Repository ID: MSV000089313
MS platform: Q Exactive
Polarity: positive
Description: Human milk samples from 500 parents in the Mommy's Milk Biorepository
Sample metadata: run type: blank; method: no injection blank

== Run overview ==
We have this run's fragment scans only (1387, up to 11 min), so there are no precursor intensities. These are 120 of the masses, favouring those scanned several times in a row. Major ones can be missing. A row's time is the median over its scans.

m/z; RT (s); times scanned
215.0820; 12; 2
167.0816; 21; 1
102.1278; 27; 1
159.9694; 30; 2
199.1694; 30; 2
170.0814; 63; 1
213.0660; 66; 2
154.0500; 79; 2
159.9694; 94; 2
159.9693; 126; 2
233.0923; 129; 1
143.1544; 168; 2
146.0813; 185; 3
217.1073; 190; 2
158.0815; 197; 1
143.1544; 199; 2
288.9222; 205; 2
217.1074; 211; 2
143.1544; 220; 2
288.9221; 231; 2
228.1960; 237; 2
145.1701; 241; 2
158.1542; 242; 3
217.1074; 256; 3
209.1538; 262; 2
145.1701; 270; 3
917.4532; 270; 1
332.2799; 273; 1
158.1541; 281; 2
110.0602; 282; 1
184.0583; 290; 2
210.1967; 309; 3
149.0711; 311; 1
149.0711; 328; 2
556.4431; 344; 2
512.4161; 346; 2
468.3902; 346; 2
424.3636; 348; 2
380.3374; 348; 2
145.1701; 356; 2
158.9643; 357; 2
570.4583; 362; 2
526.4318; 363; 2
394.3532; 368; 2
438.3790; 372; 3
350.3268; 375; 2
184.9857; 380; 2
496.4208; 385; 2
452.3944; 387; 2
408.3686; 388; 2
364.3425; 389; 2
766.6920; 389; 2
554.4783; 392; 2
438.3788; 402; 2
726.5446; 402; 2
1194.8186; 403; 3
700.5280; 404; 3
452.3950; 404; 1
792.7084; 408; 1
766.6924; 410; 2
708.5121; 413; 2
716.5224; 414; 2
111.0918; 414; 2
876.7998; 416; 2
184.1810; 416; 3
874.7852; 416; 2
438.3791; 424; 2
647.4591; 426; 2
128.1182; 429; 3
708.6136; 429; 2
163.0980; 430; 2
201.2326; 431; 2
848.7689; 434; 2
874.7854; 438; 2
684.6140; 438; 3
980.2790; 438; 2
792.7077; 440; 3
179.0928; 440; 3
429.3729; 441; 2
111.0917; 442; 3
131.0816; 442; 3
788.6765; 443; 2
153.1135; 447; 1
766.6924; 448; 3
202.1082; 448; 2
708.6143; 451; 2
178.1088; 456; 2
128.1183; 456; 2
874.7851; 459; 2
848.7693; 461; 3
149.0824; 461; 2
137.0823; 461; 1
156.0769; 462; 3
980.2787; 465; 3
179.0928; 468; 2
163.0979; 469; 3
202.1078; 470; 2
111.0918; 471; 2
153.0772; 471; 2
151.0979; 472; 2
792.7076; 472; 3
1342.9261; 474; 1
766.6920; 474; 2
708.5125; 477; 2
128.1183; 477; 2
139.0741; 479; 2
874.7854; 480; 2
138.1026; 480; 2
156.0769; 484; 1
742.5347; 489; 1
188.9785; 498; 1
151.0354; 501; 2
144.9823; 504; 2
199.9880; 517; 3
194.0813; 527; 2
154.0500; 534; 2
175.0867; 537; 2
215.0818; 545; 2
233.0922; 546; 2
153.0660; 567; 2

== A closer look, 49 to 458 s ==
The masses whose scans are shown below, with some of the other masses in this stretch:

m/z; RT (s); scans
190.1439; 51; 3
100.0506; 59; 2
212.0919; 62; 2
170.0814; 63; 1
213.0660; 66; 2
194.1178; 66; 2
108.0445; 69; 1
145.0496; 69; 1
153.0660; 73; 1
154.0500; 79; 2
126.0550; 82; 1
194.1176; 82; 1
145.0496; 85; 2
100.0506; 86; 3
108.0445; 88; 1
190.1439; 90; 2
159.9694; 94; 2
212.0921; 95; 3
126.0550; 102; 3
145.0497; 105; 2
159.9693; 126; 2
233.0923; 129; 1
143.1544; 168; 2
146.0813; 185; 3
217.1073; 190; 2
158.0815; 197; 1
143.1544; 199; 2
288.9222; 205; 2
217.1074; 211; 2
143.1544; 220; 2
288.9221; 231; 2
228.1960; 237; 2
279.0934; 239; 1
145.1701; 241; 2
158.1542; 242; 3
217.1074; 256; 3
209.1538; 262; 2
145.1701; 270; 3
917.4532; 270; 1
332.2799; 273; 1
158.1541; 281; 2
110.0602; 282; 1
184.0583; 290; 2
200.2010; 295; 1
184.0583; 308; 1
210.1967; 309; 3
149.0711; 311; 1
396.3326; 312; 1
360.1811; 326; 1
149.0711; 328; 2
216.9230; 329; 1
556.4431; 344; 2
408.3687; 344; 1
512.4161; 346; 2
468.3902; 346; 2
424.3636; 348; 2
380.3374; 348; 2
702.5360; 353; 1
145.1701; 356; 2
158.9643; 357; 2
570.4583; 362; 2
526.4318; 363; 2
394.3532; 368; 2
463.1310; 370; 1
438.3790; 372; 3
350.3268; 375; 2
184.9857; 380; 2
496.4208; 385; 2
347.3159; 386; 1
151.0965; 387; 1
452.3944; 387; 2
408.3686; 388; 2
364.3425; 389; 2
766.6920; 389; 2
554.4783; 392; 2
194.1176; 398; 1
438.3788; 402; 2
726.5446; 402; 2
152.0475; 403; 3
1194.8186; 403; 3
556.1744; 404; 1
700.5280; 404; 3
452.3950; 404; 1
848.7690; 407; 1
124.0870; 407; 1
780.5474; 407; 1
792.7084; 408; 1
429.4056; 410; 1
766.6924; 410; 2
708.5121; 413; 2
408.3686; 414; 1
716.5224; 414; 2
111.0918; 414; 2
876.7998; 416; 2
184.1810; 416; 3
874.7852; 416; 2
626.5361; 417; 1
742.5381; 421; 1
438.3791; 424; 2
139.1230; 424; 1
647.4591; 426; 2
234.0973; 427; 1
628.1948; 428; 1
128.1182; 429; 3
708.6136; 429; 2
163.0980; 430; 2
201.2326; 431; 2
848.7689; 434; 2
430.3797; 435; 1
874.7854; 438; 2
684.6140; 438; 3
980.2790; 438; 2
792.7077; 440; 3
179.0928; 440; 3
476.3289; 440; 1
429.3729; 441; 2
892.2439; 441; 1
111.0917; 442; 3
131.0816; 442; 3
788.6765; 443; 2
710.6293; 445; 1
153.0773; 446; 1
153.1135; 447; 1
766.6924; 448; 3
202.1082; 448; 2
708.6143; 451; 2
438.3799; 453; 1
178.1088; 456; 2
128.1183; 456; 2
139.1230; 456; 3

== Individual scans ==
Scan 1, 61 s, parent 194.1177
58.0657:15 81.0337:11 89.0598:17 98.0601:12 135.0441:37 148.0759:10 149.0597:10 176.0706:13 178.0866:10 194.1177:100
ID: Ion formula C11H16NO2+; adduct and structure open.
Fragment ions: 58.0657 C3H8N+; 81.0337 C5H5O+; 98.0601 C5H8NO+; 135.0441 C8H7O2+; 148.0759 C9H10NO+; 149.0597 C9H9O2+; 178.0866 C10H12NO2+; 194.1177 C11H16NO2+ precursor
Candidates, with the chance of each: (3-carboxyphenyl)methyl-trimethylazanium, C[N+](C)(C)Cc1cccc(C(=O)O)c1 as [M]+ (0.21); (4-carboxyphenyl)methyl-trimethylazanium, C[N+](C)(C)Cc1ccc(C(=O)O)cc1 as [M]+ (0.15); 1,3-Benzodioxolylbutanamine, CCC(N)Cc1ccc2c(c1)OCO2 as [M+H]+ (0.08); C[N+](C)(C)Cc1ccc2c(c1)OCO2 as [M]+ (in silico) (0.03); other (0.53)

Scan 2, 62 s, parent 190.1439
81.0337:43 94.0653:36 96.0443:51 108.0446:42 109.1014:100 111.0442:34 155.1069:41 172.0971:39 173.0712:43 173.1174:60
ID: Ion formula C9H20NO3+; adduct and structure open.
Fragment ions: 81.0337 C5H5O+; 109.1014 C8H13+; 155.1069 C9H15O2+; 173.1174 C9H17O3+

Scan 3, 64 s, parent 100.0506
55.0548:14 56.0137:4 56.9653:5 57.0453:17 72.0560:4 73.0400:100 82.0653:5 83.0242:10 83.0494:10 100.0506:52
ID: Ion C3H6N3O+, likely [M+H]+ of C3H5N3O; structure open.
Fragment ions: 56.0137 C2H2NO+; 57.0453 C2H5N2+; 73.0400 C2H5N2O+; 83.0242 C3H3N2O+; 100.0506 C3H6N3O+ precursor
Candidates for C3H5N3O [M+H]+, with the chance of each: cyanomethylurea, N#CCNC(N)=O (0.13); 5-amino-1H-imidazol-4-ol, Nc1[nH]cnc1O (0.07); N=C1OC(=N)C1N (in silico) (0.06); 4-amino-1,3-dihydroimidazol-2-one, Nc1c[nH]c(=O)[nH]1 (0.05); 2,5-dihydro-1H-1,3,5-triazin-6-one, O=C1NC=NCN1 (0.05); other (0.64)

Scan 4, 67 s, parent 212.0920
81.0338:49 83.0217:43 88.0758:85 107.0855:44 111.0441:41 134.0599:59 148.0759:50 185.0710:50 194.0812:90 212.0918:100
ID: Ion formula C10H14NO4+; adduct and structure open.
Fragment ions: 81.0338 C5H5O+; 88.0758 C4H10NO+; 107.0855 C8H11+; 111.0441 C6H7O2+; 134.0599 C8H8NO+; 148.0759 C9H10NO+; 194.0812 C10H12NO3+; 212.0918 C10H14NO4+ precursor

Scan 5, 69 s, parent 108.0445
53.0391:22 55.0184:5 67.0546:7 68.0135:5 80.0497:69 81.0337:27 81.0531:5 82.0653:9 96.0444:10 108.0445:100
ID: Ion formula C6H6NO+; adduct and structure open.
Fragment ions: 53.0391 C4H5+; 55.0184 C3H3O+; 68.0135 C3H2NO+; 80.0497 C5H6N+; 81.0337 C5H5O+; 108.0445 C6H6NO+ precursor
Candidates, with the chance of each: 3-amino-4-hydroxycyclohexa-2,5-dien-1-one, NC1=CC(=O)C=CC1O as [M+H-H2O]+ (0.18); Pyridine-3-carbaldehyde, O=Cc1cccnc1 as [M+H]+ (0.05); other (0.77)

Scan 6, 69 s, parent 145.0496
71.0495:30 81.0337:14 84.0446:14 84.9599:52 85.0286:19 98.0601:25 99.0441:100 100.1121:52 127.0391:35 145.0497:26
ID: Ion formula C6H9O4+; adduct and structure open.
Fragment ions: 71.0495 C4H7O+; 81.0337 C5H5O+; 85.0286 C4H5O2+; 99.0441 C5H7O2+; 127.0391 C6H7O3+; 145.0497 C6H9O4+ precursor

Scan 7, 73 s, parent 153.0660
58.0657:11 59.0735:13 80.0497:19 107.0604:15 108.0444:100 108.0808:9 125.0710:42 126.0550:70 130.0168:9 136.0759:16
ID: Ion C7H9N2O2+, likely [M+H]+ of C7H8N2O2; structure open.
Fragment ions: 80.0497 C5H6N+; 107.0604 C6H7N2+; 108.0444 C6H6NO+; 125.0710 C6H9N2O+; 126.0550 C6H8NO2+

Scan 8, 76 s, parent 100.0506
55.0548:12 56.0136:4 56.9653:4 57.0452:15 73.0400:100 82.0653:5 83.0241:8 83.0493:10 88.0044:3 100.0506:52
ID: Ion C3H6N3O+, likely [M+H]+ of C3H5N3O; structure open.
Fragment ions: 57.0452 C2H5N2+; 73.0400 C2H5N2O+; 83.0241 C3H3N2O+; 100.0506 C3H6N3O+ precursor
Candidates for C3H5N3O [M+H]+, with the chance of each: cyanomethylurea, N#CCNC(N)=O (0.13); 5-amino-1H-imidazol-4-ol, Nc1[nH]cnc1O (0.07); N=C1OC(=N)C1N (in silico) (0.06); 4-amino-1,3-dihydroimidazol-2-one, Nc1c[nH]c(=O)[nH]1 (0.05); 2,5-dihydro-1H-1,3,5-triazin-6-one, O=C1NC=NCN1 (0.05); other (0.64)

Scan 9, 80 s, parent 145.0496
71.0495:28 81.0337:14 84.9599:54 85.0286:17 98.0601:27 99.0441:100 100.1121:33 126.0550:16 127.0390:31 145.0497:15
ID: Ion formula C6H9O4+; adduct and structure open.
Fragment ions: 71.0495 C4H7O+; 81.0337 C5H5O+; 85.0286 C4H5O2+; 99.0441 C5H7O2+; 127.0390 C6H7O3+; 145.0497 C6H9O4+ precursor

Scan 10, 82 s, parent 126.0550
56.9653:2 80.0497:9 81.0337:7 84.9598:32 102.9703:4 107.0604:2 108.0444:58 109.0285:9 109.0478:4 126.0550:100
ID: Ion C6H8NO2+, likely [M+H]+ of C6H7NO2; structure open.
Fragment ions: 80.0497 C5H6N+; 81.0337 C5H5O+; 108.0444 C6H6NO+; 109.0285 C6H5O2+; 126.0550 C6H8NO2+ precursor
Candidates for C6H7NO2 [M+H]+, with the chance of each: 4-aminobenzene-1,3-diol, Nc1ccc(O)cc1O (0.06); 4-Aminocatechol, Nc1ccc(O)c(O)c1 (0.06); 3-aminobenzene-1,2-diol, Nc1cccc(O)c1O (0.06); 2-aminobenzene-1,3-diol, Nc1c(O)cccc1O (0.05); aminohydroquinone, Nc1cc(O)ccc1O (0.04); other (0.73)

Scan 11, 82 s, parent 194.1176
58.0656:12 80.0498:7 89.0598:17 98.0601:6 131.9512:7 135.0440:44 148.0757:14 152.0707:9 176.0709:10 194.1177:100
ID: Ion formula C11H16NO2+; adduct and structure open.
Fragment ions: 58.0656 C3H8N+; 80.0498 C5H6N+; 98.0601 C5H8NO+; 135.0440 C8H7O2+; 148.0757 C9H10NO+; 152.0707 C8H10NO2+; 194.1177 C11H16NO2+ precursor
Candidates, with the chance of each: (3-carboxyphenyl)methyl-trimethylazanium, C[N+](C)(C)Cc1cccc(C(=O)O)c1 as [M]+ (0.21); (4-carboxyphenyl)methyl-trimethylazanium, C[N+](C)(C)Cc1ccc(C(=O)O)cc1 as [M]+ (0.15); 1,3-Benzodioxolylbutanamine, CCC(N)Cc1ccc2c(c1)OCO2 as [M+H]+ (0.08); C[N+](C)(C)Cc1ccc2c(c1)OCO2 as [M]+ (in silico) (0.03); other (0.53)

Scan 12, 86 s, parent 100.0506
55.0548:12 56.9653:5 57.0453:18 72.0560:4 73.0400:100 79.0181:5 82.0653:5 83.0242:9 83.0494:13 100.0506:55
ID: Ion C3H6N3O+, likely [M+H]+ of C3H5N3O; structure open.
Fragment ions: 57.0453 C2H5N2+; 73.0400 C2H5N2O+; 83.0242 C3H3N2O+; 100.0506 C3H6N3O+ precursor
Candidates for C3H5N3O [M+H]+, with the chance of each: cyanomethylurea, N#CCNC(N)=O (0.13); 5-amino-1H-imidazol-4-ol, Nc1[nH]cnc1O (0.07); N=C1OC(=N)C1N (in silico) (0.06); 4-amino-1,3-dihydroimidazol-2-one, Nc1c[nH]c(=O)[nH]1 (0.05); 2,5-dihydro-1H-1,3,5-triazin-6-one, O=C1NC=NCN1 (0.05); other (0.64)

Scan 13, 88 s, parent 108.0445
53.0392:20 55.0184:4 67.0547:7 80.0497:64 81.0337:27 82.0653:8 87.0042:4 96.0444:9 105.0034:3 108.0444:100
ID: Ion formula C6H6NO+; adduct and structure open.
Fragment ions: 53.0392 C4H5+; 55.0184 C3H3O+; 80.0497 C5H6N+; 81.0337 C5H5O+; 108.0444 C6H6NO+ precursor
Candidates, with the chance of each: 3-amino-4-hydroxycyclohexa-2,5-dien-1-one, NC1=CC(=O)C=CC1O as [M+H-H2O]+ (0.09); Pyridine-3-carbaldehyde, O=Cc1cccnc1 as [M+H]+ (0.05); other (0.86)

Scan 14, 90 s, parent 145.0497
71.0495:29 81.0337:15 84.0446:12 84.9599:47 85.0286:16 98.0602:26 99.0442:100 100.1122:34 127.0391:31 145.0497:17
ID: Ion formula C6H9O4+; adduct and structure open.
Fragment ions: 71.0495 C4H7O+; 81.0337 C5H5O+; 85.0286 C4H5O2+; 99.0442 C5H7O2+; 127.0391 C6H7O3+; 145.0497 C6H9O4+ precursor

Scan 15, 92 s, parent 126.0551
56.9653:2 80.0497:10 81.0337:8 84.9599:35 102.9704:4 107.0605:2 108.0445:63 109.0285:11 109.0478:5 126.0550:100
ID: Ion C6H8NO2+, likely [M+H]+ of C6H7NO2; structure open. Likely class: Phenols.
Fragment ions: 80.0497 C5H6N+; 81.0337 C5H5O+; 108.0445 C6H6NO+; 109.0285 C6H5O2+; 126.0550 C6H8NO2+ precursor
Candidates for C6H7NO2 [M+H]+, with the chance of each: 4-aminobenzene-1,3-diol, Nc1ccc(O)cc1O (0.11); 4-Aminocatechol, Nc1ccc(O)c(O)c1 (0.11); 3-aminobenzene-1,2-diol, Nc1cccc(O)c1O (0.07); 2-aminobenzene-1,3-diol, Nc1c(O)cccc1O (0.05); aminohydroquinone, Nc1cc(O)ccc1O (0.04); other (0.62)

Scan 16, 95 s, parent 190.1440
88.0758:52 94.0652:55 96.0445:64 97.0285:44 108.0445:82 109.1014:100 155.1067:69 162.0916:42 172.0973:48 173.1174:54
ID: Ion formula C9H20NO3+; adduct and structure open.
Fragment ions: 97.0285 C5H5O2+; 109.1014 C8H13+; 155.1067 C9H15O2+; 173.1174 C9H17O3+

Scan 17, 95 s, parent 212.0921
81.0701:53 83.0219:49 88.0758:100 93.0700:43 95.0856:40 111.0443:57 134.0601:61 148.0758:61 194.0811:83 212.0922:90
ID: Ion formula C10H14NO4+; adduct and structure open.
Fragment ions: 81.0701 C6H9+; 88.0758 C4H10NO+; 93.0700 C7H9+; 95.0856 C7H11+; 111.0443 C6H7O2+; 134.0601 C8H8NO+; 148.0758 C9H10NO+; 194.0811 C10H12NO3+; 212.0922 C10H14NO4+ precursor
Candidates for C10H13NO4 [M+H]+, with the chance of each: 4-[2-formyl-5-(hydroxymethyl)pyrrol-1-yl]butanoic acid, O=Cc1ccc(CO)n1CCCC(=O)O (0.08); 2-pyrrol-1-ylhexanedioic acid, O=C(O)CCCC(C(=O)O)n1cccc1 (0.05); other (0.87)

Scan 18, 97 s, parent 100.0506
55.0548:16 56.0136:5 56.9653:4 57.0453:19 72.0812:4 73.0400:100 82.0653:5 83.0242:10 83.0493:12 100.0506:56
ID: Ion C3H6N3O+, likely [M+H]+ of C3H5N3O; structure open.
Fragment ions: 56.0136 C2H2NO+; 57.0453 C2H5N2+; 73.0400 C2H5N2O+; 83.0242 C3H3N2O+; 100.0506 C3H6N3O+ precursor
Candidates for C3H5N3O [M+H]+, with the chance of each: cyanomethylurea, N#CCNC(N)=O (0.13); 5-amino-1H-imidazol-4-ol, Nc1[nH]cnc1O (0.07); N=C1OC(=N)C1N (in silico) (0.06); 4-amino-1,3-dihydroimidazol-2-one, Nc1c[nH]c(=O)[nH]1 (0.05); 2,5-dihydro-1H-1,3,5-triazin-6-one, O=C1NC=NCN1 (0.05); other (0.64)

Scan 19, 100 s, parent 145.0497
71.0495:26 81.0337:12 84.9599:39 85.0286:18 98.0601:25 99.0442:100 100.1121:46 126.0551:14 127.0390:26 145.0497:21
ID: Ion formula C6H9O4+; adduct and structure open.
Fragment ions: 71.0495 C4H7O+; 81.0337 C5H5O+; 85.0286 C4H5O2+; 99.0442 C5H7O2+; 127.0390 C6H7O3+; 145.0497 C6H9O4+ precursor

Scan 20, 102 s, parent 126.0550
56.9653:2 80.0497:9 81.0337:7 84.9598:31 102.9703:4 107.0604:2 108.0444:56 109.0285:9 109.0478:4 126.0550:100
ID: Ion C6H8NO2+, likely [M+H]+ of C6H7NO2; structure open. Likely class: Phenols.
Fragment ions: 80.0497 C5H6N+; 81.0337 C5H5O+; 108.0444 C6H6NO+; 109.0285 C6H5O2+; 126.0550 C6H8NO2+ precursor
Candidates for C6H7NO2 [M+H]+, with the chance of each: 4-aminobenzene-1,3-diol, Nc1ccc(O)cc1O (0.11); 4-Aminocatechol, Nc1ccc(O)c(O)c1 (0.11); 3-aminobenzene-1,2-diol, Nc1cccc(O)c1O (0.07); 2-aminobenzene-1,3-diol, Nc1c(O)cccc1O (0.05); aminohydroquinone, Nc1cc(O)ccc1O (0.04); other (0.62)

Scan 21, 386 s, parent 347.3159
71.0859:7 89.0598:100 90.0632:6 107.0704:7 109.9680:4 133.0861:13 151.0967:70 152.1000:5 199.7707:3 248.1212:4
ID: Likely 2-[2-(2-tetradecoxyethoxy)ethoxy]ethanol, CCCCCCCCCCCCCCOCCOCCOCCO or a close isomer (C20H42O4, [M+H]+).
Fragment ions: 71.0859 C5H11+; 107.0704 C4H11O3+; 151.0967 C6H15O4+

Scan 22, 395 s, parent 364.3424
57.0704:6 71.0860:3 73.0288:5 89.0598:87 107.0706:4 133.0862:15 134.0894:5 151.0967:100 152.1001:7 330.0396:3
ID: Appears at about the same time as scan 21, and together they fit one molecule, C20H42O4, as [M+H]+ there and [M+NH4]+ here. Tentatively 2-[2-(2-tetradecoxyethoxy)ethoxy]ethanol, CCCCCCCCCCCCCCOCCOCCOCCO or a related isomer (C20H42O4, [M+NH4]+). Likely class: Organooxygen compounds.
Fragment ions: 57.0704 C4H9+; 73.0288 C3H5O2+; 151.0967 C6H15O4+

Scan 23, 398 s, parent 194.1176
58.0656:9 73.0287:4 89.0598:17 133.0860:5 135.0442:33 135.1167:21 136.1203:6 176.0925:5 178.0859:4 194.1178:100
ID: Tentative composition C11H16NO2+.
Fragment ions: 58.0656 C3H8N+; 73.0287 C3H5O2+; 135.0442 C8H7O2+; 135.1167 C10H15+; 178.0859 C10H12NO2+; 194.1178 C11H16NO2+ precursor

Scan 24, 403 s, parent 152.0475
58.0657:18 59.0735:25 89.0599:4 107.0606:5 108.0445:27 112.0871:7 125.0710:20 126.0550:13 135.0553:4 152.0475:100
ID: Ion formula C6H11KNO+; adduct and structure open. Another ion of the same compound would help confirm this.

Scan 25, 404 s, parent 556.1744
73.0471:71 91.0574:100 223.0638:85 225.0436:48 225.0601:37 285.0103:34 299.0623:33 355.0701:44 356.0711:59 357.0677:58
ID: Reads as siloxane background ion. This scan alone may not settle the call.

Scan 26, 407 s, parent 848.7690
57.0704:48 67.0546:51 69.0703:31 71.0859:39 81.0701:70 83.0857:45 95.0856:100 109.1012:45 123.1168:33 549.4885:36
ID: Tentative composition C53H102NO6+.
Fragment ions: 57.0704 C4H9+; 67.0546 C5H7+; 69.0703 C5H9+; 71.0859 C5H11+; 81.0701 C6H9+; 83.0857 C6H11+; 95.0856 C7H11+; 109.1012 C8H13+; 123.1168 C9H15+; 549.4885 C35H65O4+

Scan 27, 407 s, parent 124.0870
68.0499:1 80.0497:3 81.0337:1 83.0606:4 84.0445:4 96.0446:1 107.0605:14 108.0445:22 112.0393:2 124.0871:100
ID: Ion C6H10N3+, likely [M+H]+ of C6H9N3; structure open.

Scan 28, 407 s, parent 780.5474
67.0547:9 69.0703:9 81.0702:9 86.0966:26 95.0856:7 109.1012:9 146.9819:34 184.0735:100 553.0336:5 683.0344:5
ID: By mass alone: 109.1012 C8H13+, 95.0856 C7H11+, 86.0966 C5H12N+, 81.0702 C6H9+, 69.0703 C5H9+, 67.0547 C5H7+.

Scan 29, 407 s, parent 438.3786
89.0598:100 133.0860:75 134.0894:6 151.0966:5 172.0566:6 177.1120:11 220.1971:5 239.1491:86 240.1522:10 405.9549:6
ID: Ion C23H52NO6+, likely [M+NH4]+ of C23H48O6; structure open. Likely class: Organooxygen compounds.
Fragment ions: 151.0966 C6H15O4+; 239.1491 C10H23O6+
Candidates for C23H48O6 [M+NH4]+, with the chance of each: 2-[2-[2-[2-(2-tridecoxyethoxy)ethoxy]ethoxy]ethoxy]ethanol, CCCCCCCCCCCCCOCCOCCOCCOCCOCCO (0.13); CCCCCCCCCCCC(C)OCCOCCOCCOCCOCCO (in silico) (0.08); CCCCCCCC(CCCCC)OCCOCCOCCOCCOCCO (0.03); other (0.76)

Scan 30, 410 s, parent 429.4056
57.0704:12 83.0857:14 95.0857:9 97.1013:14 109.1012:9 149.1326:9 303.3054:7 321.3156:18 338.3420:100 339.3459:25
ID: Ion formula C25H53N2O3+; adduct and structure open. This scan alone may not settle the call.
Fragment ions: 57.0704 C4H9+; 83.0857 C6H11+; 95.0857 C7H11+; 97.1013 C7H13+; 109.1012 C8H13+; 149.1326 C11H17+; 303.3054 C22H39+; 321.3156 C22H41O+; 338.3420 C22H44NO+

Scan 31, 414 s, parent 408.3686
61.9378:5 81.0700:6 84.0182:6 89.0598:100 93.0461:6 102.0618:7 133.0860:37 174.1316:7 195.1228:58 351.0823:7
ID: Tentatively 2-[2-[2-(2-tetradecoxyethoxy)ethoxy]ethoxy]ethanol, CCCCCCCCCCCCCCOCCOCCOCCOCCO or a related isomer (C22H46O5, [M+NH4]+). Likely class: Organooxygen compounds.
Fragment ions: 81.0700 C6H9+; 195.1228 C8H19O5+

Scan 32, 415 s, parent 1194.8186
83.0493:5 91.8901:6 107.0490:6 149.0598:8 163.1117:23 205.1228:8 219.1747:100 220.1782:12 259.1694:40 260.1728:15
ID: Likely Antioxidant 1010, CC(C)(C)c1cc(CCC(=O)OCC(COC(=O)CCc2cc(C(C)(C)C)c(O)c(C(C)(C)C)c2)(COC(=O)CCc2cc(C(C)(C)C)c(O)c(C(C)(C)C)c2)COC(=O)CCc2cc(C(C)(C)C)c(O)c(C(C)(C)C)c2)cc(C(C)(C)C)c1O (C73H108O12, [M+NH4]+).
Fragment ions: 83.0493 C5H7O+; 107.0490 C7H7O+ hydroxybenzyl; 149.0598 C9H9O2+; 163.1117 C11H15O+; 205.1228 C13H17O2+; 219.1747 C15H23O+ from *Cc1cc(C(C)(C)C)c(O)c(C(C)(C)C)c1; 259.1694 C17H23O2+
Candidates for C73H108O12 [M+NH4]+, with the chance of each: Antioxidant 1010, CC(C)(C)c1cc(CCC(=O)OCC(COC(=O)CCc2cc(C(C)(C)C)c(O)c(C(C)(C)C)c2)(COC(=O)CCc2cc(C(C)(C)C)c(O)c(C(C)(C)C)c2)COC(=O)CCc2cc(C(C)(C)C)c(O)c(C(C)(C)C)c2)cc(C(C)(C)C)c1O (0.71); other (0.29)

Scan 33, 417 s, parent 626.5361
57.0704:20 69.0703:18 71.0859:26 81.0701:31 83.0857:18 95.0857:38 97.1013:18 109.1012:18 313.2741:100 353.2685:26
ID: Ion C37H72NO6+, likely [M+NH4]+ of C37H68O6; structure open. Likely class: Glycerolipids.
Fragment ions: 57.0704 C4H9+; 69.0703 C5H9+; 71.0859 C5H11+; 81.0701 C6H9+; 83.0857 C6H11+; 95.0857 C7H11+; 97.1013 C7H13+; 109.1012 C8H13+; 313.2741 C19H37O3+; 353.2685 C21H37O4+

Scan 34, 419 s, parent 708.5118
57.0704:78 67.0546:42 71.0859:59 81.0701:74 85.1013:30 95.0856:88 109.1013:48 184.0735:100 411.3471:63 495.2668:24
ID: By mass alone: 109.1013 C8H13+, 95.0856 C7H11+, 85.1013 C6H13+, 81.0701 C6H9+, 71.0859 C5H11+, 67.0546 C5H7+, 57.0704 C4H9+.

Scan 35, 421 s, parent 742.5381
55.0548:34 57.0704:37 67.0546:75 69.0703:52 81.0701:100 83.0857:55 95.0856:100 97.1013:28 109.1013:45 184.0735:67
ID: Tentative composition C41H77NO8P+.
Fragment ions: 55.0548 C4H7+; 57.0704 C4H9+; 67.0546 C5H7+; 69.0703 C5H9+; 81.0701 C6H9+; 83.0857 C6H11+; 95.0856 C7H11+; 97.1013 C7H13+; 109.1013 C8H13+; 184.0735 C5H15NO4P+

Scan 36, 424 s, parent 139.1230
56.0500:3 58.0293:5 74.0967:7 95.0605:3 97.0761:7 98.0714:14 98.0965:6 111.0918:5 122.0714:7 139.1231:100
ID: Tentative composition C8H15N2+. This scan alone may not settle the call.
Fragment ions: 56.0500 C3H6N+; 74.0967 C4H12N+; 95.0605 C5H7N2+; 97.0761 C5H9N2+; 98.0965 C6H12N+; 111.0918 C6H11N2+; 139.1231 C8H15N2+ precursor

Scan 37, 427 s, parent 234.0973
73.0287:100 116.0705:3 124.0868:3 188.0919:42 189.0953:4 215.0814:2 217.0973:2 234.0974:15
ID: Ion C9H16NO6+, likely [M+H]+ of C9H15NO6; structure open. Likely class: Carboxylic acids and derivatives. This scan alone may not settle the call.
Fragment ions: 73.0287 C3H5O2+; 188.0919 C8H14NO4+; 234.0974 C9H16NO6+ precursor
Candidates for C9H15NO6 [M+H]+, with the chance of each: 2-[bis(2-formyloxyethyl)amino]ethyl formate, O=COCCN(CCOC=O)CCOC=O (0.41); 3-[bis(2-formyloxyethyl)amino]propanoic acid, O=COCCN(CCOC=O)CCC(=O)O (0.04); other (0.55)

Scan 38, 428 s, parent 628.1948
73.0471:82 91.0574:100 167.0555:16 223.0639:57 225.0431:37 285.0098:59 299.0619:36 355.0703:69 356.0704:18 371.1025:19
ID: Reads as siloxane background ion.

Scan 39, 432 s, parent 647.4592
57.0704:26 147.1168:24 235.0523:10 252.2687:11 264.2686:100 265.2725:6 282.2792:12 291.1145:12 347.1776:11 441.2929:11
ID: Ion formula C42H64O3P+; adduct and structure open. This scan alone may not settle the call. Some main peaks are unassigned, so the spectrum may be mixed.

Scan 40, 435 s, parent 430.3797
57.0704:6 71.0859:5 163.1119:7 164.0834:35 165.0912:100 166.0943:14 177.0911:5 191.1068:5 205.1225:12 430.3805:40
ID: By mass alone: 165.0912 C10H13O2+, 163.1119 C11H15O+, 57.0704 C4H9+. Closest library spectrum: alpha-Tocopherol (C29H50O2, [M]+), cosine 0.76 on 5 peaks; too weak to name it.

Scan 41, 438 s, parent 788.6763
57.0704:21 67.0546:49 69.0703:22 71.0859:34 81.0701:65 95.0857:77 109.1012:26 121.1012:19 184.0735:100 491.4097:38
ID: Level 3: TG 46:4 | C49H86O6 | [M+NH4]+.
Fragment ions: 57.0704 C4H9+; 67.0546 C5H7+; 69.0703 C5H9+; 71.0859 C5H11+; 81.0701 C6H9+; 95.0857 C7H11+; 109.1012 C8H13+; 121.1012 C9H13+; 491.4097 C31H55O4+

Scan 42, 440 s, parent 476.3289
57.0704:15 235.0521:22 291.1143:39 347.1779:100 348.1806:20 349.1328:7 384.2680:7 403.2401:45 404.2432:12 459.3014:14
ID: Tentatively bis(2,4-ditert-butylphenyl) hydrogen phosphite, CC(C)(C)c1ccc(OP(O)Oc2ccc(C(C)(C)C)cc2C(C)(C)C)c(C(C)(C)C)c1 (C28H43O3P, [M+NH4]+). Likely class: Benzene and substituted derivatives.
Fragment ions: 57.0704 C4H9+; 235.0521 C12H12O3P+; 291.1143 C16H20O3P+; 347.1779 C20H28O3P+; 403.2401 C24H36O3P+
Candidates for C28H43O3P [M+NH4]+, with the chance of each: bis(2,4-ditert-butylphenyl) hydrogen phosphite, CC(C)(C)c1ccc(OP(O)Oc2ccc(C(C)(C)C)cc2C(C)(C)C)c(C(C)(C)C)c1 (0.57); other (0.43)

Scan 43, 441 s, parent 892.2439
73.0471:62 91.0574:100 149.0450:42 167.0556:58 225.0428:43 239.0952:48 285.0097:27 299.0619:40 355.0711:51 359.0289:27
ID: By mass alone: 149.0450 C5H9O5+.

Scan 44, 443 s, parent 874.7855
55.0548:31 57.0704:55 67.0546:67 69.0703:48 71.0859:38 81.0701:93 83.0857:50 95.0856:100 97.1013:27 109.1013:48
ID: Tentative composition C55H104NO6+.
Fragment ions: 55.0548 C4H7+; 57.0704 C4H9+; 67.0546 C5H7+; 69.0703 C5H9+; 71.0859 C5H11+; 81.0701 C6H9+; 83.0857 C6H11+; 95.0856 C7H11+; 97.1013 C7H13+; 109.1013 C8H13+

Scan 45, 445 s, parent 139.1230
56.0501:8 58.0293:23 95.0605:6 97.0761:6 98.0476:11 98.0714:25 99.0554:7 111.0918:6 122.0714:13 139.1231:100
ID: Tentative composition C8H15N2+. This spectrum alone may not be enough to confirm it.

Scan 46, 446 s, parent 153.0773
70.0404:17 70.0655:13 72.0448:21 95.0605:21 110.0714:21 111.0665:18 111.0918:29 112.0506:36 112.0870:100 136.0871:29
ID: Tentative composition C6H9N4O+.
Fragment ions: 70.0655 C4H8N+; 72.0448 C3H6NO+; 95.0605 C5H7N2+; 110.0714 C5H8N3+; 111.0665 C4H7N4+; 112.0506 C4H6N3O+

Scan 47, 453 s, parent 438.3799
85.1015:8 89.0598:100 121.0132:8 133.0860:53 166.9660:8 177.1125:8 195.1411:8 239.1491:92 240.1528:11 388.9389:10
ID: Ion C23H52NO6+, likely [M+NH4]+ of C23H48O6; structure open. Likely class: Organooxygen compounds.
Fragment ions: 85.1015 C6H13+; 121.0132 C3H5O5+; 239.1491 C10H23O6+
Candidates for C23H48O6 [M+NH4]+, with the chance of each: 2-[2-[2-[2-(2-tridecoxyethoxy)ethoxy]ethoxy]ethoxy]ethanol, CCCCCCCCCCCCCOCCOCCOCCOCCOCCO (0.13); CCCCCCCCCCCC(C)OCCOCCOCCOCCOCCO (in silico) (0.08); CCCCCCCC(CCCCC)OCCOCCOCCOCCOCCO (0.03); other (0.76)

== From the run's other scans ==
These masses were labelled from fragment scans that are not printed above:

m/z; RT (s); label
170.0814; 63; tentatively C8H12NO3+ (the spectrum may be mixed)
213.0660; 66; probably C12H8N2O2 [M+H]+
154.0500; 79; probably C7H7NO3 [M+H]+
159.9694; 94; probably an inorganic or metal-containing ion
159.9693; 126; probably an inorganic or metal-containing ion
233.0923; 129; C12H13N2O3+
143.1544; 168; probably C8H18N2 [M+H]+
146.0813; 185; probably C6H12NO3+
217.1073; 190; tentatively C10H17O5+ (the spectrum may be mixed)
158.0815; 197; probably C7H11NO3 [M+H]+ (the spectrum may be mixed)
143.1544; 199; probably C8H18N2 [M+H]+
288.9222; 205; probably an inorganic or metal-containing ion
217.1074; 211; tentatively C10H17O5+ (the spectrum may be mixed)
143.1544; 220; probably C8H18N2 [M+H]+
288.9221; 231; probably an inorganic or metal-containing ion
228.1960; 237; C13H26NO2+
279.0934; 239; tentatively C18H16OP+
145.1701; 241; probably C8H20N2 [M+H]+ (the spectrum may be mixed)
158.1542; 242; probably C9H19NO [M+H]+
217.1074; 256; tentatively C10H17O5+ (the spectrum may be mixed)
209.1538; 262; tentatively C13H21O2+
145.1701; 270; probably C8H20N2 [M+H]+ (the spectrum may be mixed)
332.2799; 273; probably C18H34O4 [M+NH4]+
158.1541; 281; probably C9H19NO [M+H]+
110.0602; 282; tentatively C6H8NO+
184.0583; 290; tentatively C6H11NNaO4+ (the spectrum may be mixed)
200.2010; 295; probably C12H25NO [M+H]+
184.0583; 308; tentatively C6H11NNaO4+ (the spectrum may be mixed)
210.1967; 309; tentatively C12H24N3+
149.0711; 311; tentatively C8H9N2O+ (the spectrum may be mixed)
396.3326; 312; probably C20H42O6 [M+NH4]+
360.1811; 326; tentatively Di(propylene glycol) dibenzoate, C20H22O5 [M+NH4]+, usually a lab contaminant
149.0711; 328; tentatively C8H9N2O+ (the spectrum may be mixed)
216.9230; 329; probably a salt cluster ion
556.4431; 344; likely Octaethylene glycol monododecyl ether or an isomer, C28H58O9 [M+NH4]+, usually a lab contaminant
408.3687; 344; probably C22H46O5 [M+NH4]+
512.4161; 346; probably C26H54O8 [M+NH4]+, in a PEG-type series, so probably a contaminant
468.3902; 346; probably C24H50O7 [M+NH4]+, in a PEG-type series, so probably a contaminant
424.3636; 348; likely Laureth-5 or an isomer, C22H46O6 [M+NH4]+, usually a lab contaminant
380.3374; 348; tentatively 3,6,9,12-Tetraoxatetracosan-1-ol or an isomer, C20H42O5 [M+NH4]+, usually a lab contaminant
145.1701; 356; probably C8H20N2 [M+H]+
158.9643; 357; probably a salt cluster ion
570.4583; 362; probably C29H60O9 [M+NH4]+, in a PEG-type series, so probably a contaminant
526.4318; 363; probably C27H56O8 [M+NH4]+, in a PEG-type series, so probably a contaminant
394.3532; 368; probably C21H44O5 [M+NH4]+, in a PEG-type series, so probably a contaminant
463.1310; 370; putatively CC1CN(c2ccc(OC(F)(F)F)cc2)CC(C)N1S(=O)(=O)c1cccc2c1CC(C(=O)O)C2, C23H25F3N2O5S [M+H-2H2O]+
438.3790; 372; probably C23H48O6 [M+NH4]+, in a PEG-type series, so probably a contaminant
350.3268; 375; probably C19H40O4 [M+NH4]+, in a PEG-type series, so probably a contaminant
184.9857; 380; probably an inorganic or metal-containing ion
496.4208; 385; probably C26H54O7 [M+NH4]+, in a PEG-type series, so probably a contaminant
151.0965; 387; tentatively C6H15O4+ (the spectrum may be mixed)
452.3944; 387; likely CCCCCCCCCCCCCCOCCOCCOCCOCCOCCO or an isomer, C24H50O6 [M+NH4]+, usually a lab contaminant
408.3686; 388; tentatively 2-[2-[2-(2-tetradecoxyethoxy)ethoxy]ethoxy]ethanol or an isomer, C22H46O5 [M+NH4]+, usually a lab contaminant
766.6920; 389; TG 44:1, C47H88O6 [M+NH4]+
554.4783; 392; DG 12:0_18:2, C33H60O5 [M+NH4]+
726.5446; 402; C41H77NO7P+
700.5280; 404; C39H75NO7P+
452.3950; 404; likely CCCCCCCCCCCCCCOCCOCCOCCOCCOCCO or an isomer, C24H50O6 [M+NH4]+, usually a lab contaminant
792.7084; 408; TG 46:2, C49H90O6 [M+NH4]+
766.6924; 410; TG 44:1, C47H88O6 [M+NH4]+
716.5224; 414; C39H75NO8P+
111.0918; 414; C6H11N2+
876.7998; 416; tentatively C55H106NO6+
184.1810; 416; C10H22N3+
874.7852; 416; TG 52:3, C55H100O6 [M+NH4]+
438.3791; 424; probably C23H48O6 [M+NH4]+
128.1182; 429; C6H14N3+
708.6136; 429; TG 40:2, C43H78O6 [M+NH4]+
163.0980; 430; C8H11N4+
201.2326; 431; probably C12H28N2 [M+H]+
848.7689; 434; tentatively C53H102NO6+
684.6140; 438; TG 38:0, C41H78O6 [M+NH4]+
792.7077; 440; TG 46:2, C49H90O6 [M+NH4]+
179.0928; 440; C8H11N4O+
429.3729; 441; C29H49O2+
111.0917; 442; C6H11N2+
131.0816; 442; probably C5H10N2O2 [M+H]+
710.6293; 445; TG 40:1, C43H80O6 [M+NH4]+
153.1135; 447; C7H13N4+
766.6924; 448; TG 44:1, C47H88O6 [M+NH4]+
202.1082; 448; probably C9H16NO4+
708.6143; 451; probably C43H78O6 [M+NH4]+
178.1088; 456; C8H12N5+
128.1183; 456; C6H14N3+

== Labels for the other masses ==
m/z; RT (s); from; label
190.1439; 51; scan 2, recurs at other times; C9H20NO3+ (perhaps background, or a peak's tail)
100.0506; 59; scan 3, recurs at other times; probably C3H5N3O [M+H]+ (perhaps background, or a peak's tail)
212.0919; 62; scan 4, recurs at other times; C10H14NO4+ (perhaps background, or a peak's tail)
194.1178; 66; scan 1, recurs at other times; C11H16NO2+ (perhaps background, or a peak's tail)
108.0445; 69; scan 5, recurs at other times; C6H6NO+ (perhaps background, or a peak's tail)
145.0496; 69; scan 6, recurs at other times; C6H9O4+ (perhaps background, or a peak's tail)
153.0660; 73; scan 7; probably C7H8N2O2 [M+H]+
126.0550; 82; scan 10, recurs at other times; probably C6H7NO2 [M+H]+ (perhaps background, or a peak's tail)
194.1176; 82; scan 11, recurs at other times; C11H16NO2+ (perhaps background, or a peak's tail)
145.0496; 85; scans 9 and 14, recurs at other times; C6H9O4+ (perhaps background, or a peak's tail)
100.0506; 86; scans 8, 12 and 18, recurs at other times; probably C3H5N3O [M+H]+ (perhaps background, or a peak's tail)
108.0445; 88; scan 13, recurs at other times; C6H6NO+ (perhaps background, or a peak's tail)
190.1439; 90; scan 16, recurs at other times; C9H20NO3+ (perhaps background, or a peak's tail)
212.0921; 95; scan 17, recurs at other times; C10H14NO4+ (perhaps background, or a peak's tail)
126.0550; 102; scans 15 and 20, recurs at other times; probably C6H7NO2 [M+H]+ (perhaps background, or a peak's tail)
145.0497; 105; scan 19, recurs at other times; C6H9O4+ (perhaps background, or a peak's tail)
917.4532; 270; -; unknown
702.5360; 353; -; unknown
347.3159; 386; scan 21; likely 2-[2-(2-tetradecoxyethoxy)ethoxy]ethanol or an isomer, C20H42O4 [M+H]+, usually a lab contaminant
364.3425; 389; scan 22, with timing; probably [M+NH4]+ of the molecule that gives 347.3159 (likely 2-[2-(2-tetradecoxyethoxy)ethoxy]ethanol or an isomer), usually a lab contaminant
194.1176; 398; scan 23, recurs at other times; tentatively C11H16NO2+ (perhaps background, or a peak's tail)
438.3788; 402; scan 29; probably C23H48O6 [M+NH4]+
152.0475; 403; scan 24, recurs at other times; probably C6H11KNO+ (perhaps background, or a peak's tail)
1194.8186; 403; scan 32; likely Antioxidant 1010, C73H108O12 [M+NH4]+, usually a lab contaminant
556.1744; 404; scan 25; probably a siloxane background ion
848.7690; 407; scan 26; tentatively C53H102NO6+
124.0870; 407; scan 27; probably C6H9N3 [M+H]+
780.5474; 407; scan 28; unknown
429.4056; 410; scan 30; probably C25H53N2O3+
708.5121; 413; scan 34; unknown
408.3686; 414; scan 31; tentatively 2-[2-[2-(2-tetradecoxyethoxy)ethoxy]ethoxy]ethanol or an isomer, C22H46O5 [M+NH4]+, usually a lab contaminant
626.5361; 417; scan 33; probably C37H68O6 [M+NH4]+
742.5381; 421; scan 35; tentatively C41H77NO8P+
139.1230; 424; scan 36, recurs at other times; tentatively C8H15N2+ (perhaps background, or a peak's tail)
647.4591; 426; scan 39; probably C42H64O3P+ (the spectrum may be mixed)
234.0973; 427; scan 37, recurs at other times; probably C9H15NO6 [M+H]+ (perhaps background, or a peak's tail)
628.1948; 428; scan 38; probably a siloxane background ion
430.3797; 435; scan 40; unknown
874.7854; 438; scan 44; tentatively C55H104NO6+
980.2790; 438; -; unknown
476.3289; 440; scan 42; tentatively bis(2,4-ditert-butylphenyl) hydrogen phosphite, C28H43O3P [M+NH4]+, usually a lab contaminant
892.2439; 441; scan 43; unknown
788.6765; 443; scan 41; TG 46:4, C49H86O6 [M+NH4]+
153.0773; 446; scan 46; tentatively C6H9N4O+
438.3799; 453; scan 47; probably C23H48O6 [M+NH4]+
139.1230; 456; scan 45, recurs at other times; tentatively C8H15N2+ (perhaps background, or a peak's tail)

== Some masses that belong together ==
- At 386 s, 2 masses probably come from one molecule, likely 2-[2-(2-tetradecoxyethoxy)ethoxy]ethanol or an isomer (C20H42O4), usually a lab contaminant: 347.3159 [M+H]+ and 364.3425 [M+NH4]+.